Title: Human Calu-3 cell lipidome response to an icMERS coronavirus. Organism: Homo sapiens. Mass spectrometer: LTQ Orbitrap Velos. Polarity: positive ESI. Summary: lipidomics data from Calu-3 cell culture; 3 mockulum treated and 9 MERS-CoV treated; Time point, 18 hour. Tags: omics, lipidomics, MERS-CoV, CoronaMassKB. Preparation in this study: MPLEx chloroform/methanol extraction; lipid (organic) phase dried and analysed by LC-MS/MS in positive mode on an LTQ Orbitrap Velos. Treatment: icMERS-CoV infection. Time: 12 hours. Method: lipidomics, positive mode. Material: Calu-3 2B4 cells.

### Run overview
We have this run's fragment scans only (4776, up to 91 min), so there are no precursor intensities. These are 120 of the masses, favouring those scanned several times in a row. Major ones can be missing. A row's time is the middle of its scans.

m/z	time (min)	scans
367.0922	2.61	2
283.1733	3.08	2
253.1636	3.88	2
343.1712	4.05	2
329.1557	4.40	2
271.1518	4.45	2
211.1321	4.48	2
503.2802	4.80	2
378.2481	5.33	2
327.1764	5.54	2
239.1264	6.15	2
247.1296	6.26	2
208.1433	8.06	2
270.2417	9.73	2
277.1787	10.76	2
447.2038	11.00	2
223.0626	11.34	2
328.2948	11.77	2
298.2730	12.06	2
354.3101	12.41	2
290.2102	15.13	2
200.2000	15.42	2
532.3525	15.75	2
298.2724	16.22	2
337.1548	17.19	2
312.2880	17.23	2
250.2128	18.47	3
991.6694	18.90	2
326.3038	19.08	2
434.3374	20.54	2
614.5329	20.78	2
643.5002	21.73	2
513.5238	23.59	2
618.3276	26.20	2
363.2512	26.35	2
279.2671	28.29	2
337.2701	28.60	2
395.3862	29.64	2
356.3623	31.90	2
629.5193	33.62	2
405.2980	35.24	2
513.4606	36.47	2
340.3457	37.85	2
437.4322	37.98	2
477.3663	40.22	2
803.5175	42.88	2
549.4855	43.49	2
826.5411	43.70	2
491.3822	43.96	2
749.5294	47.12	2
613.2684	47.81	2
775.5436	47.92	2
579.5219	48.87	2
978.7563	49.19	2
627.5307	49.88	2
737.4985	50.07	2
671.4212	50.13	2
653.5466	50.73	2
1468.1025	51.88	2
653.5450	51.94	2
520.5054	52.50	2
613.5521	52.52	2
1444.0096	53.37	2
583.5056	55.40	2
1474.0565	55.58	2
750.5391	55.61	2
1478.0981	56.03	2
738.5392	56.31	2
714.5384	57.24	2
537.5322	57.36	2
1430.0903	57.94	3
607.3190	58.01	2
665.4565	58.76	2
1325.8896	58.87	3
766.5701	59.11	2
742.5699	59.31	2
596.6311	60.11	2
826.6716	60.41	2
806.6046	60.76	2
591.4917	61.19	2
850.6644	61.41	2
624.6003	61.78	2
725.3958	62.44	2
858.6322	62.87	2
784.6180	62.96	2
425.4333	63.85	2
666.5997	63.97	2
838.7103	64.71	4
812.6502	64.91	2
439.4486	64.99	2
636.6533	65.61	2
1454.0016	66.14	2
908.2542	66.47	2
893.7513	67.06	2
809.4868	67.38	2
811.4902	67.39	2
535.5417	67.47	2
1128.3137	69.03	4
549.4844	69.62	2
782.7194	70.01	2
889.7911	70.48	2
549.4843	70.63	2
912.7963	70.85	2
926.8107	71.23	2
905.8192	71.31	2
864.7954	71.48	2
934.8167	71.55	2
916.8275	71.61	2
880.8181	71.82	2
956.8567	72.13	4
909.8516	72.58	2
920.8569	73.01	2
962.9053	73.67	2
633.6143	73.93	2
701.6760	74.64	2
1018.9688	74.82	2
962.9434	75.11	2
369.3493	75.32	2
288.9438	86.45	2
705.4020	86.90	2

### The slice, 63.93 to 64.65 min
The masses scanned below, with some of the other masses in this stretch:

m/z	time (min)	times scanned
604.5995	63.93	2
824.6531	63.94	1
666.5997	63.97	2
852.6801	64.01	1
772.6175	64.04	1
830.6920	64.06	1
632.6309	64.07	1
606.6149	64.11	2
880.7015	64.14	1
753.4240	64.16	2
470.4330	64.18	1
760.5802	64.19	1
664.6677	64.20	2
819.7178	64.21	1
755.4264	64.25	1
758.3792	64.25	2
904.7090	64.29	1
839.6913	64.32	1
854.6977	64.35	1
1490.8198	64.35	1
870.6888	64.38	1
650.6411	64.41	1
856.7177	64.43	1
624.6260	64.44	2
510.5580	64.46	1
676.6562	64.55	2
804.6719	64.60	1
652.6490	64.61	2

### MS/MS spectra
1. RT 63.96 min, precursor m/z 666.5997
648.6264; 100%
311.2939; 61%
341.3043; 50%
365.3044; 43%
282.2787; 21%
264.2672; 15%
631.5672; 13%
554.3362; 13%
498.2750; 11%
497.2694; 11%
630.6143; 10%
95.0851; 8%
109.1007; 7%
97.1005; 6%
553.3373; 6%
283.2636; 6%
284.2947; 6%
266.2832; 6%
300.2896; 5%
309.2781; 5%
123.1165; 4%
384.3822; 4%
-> Composition C41H80NO5+; not identified further. (p = 1.00). Likely class: Glycerolipids.
Annotated peaks:
- 95.0851 C7H11+
- 97.1005 C7H13+
- 109.1007 C8H13+
- 123.1165 C9H15+
- 264.2672 C18H34N+
- 266.2832 C18H36N+
- 282.2787 C18H36NO+
- 283.2636 C18H35O2+
- 284.2947 C18H38NO+
- 300.2896 C18H38NO2+
- 309.2781 C20H37O2+
- 311.2939 C20H39O2+
- 341.3043 C21H41O3+
- 365.3044 C23H41O3+
- 384.3822 C24H50NO2+
- 631.5672 C41H75O4+ loss of H2O + NH3

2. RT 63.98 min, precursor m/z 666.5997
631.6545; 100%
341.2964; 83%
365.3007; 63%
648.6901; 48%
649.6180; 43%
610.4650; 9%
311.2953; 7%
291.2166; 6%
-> Tentative composition C41H80NO5+. Much of the strong signal is not assigned to this ion.

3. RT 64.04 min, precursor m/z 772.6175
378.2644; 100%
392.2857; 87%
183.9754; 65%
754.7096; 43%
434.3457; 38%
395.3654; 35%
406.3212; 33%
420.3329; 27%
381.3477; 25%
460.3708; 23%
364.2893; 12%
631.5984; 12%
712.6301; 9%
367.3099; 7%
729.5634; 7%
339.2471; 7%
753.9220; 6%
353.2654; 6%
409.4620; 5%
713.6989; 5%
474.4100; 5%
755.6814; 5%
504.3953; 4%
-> Tentative composition C44H87NO7P+.

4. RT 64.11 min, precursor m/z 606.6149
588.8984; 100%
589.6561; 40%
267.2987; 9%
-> Composition C40H80NO2+; not identified further. A better scan would help confirm this. Much of the strong signal is not assigned to this ion.

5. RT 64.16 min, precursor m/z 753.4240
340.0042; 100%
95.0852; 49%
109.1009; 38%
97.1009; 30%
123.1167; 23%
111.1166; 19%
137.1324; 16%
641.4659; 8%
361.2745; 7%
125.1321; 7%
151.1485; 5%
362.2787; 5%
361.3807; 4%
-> Small ions: 151.1485 C11H19+, 137.1324 C10H17+, 125.1321 C9H17+, 123.1167 C9H15+, 111.1166 C8H15+, 109.1009 C8H13+, 97.1009 C7H13+, 95.0852 C7H11+. Formula: undetermined. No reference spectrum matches.

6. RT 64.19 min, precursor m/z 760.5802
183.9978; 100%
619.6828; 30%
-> Tentative composition C42H83NO8P+. A better scan would help confirm this. Much of the strong signal is not assigned to this ion.

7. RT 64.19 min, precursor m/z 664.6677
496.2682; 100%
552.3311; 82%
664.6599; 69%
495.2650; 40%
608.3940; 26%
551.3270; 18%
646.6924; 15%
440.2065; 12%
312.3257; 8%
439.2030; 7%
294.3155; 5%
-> Reads as inorganic or metal-containing ion. A better scan would help confirm this. (p = 0.78)

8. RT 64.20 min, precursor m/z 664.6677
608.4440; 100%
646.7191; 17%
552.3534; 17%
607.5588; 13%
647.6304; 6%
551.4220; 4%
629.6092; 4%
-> Reads as inorganic or metal-containing ion. A better scan would help confirm this. (p = 0.78)

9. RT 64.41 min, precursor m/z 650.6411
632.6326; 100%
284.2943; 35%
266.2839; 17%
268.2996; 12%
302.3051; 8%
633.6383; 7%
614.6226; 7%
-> A weak lead: Cer 42:1;O2, C42H83NO3, [M+H]+. (p = 0.67).
Annotated peaks:
- 266.2839 C18H36N+
- 268.2996 C18H38N+
- 284.2943 C18H38NO+
- 302.3051 C18H40NO2+
- 614.6226 C42H80NO+ loss of 2 H2O
- 632.6326 C42H82NO2+ loss of H2O

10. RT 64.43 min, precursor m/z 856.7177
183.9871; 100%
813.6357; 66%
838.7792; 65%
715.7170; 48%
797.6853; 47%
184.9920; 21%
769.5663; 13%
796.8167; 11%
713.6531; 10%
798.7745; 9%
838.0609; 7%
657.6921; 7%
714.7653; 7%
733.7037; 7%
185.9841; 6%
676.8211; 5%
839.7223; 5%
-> A weak lead: HexCer 44:1;O3, C50H97NO9, [M+H]+. A better scan would help confirm this. (p = 0.66).
Annotated peaks:
- 657.6921 C46H89O+
- 733.7037 C48H93O4+
- 797.6853 C48H93O8+ loss of C2H5NO

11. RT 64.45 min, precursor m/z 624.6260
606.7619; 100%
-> Tentative composition C40H82NO3+. Another ion of the same compound would help confirm this. Much of the strong signal is not assigned to this ion.

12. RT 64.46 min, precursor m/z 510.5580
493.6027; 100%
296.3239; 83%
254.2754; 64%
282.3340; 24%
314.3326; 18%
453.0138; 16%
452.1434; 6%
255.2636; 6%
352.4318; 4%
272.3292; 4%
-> Composition C34H72NO+; not identified further. A better scan would help confirm this. Much of the strong signal is not assigned to this ion.

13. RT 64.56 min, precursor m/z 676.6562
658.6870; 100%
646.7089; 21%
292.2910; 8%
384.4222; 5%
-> Reads as inorganic or metal-containing ion. (p = 0.80)

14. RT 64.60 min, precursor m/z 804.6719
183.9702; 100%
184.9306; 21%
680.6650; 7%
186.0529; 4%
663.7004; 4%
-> Tentative composition C46H93NO7P+. The selected precursor is its M+2 isotope peak.

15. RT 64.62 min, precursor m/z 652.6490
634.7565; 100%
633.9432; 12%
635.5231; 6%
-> Reads as inorganic or metal-containing ion. (p = 0.65)

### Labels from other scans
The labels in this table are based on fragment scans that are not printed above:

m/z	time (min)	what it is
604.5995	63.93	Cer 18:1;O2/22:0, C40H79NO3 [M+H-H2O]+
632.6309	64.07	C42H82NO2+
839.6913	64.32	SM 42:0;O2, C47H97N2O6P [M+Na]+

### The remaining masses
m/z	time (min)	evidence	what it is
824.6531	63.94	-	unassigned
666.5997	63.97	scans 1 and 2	C41H80NO5+
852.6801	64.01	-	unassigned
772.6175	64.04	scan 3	tentatively C44H87NO7P+
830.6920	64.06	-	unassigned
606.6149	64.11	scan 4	probably C40H80NO2+ (the spectrum may be mixed)
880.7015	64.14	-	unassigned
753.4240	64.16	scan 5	unassigned
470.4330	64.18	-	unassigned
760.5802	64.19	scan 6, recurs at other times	tentatively C42H83NO8P+ (the spectrum may be mixed) (perhaps background, or a peak's tail)
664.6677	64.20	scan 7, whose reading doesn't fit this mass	unassigned
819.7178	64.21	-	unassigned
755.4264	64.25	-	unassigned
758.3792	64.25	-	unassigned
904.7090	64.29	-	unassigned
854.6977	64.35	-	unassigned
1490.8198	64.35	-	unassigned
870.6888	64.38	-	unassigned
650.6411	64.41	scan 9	tentatively Cer 42:1;O2, C42H83NO3 [M+H]+
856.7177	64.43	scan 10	tentatively HexCer 44:1;O3, C50H97NO9 [M+H]+
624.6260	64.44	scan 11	tentatively C40H82NO3+ (the spectrum may be mixed)
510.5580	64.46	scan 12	probably C34H72NO+ (the spectrum may be mixed)
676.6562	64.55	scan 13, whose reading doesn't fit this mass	unassigned
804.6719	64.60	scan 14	perhaps an isotope peak of C46H93NO7P+
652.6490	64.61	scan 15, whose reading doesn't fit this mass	unassigned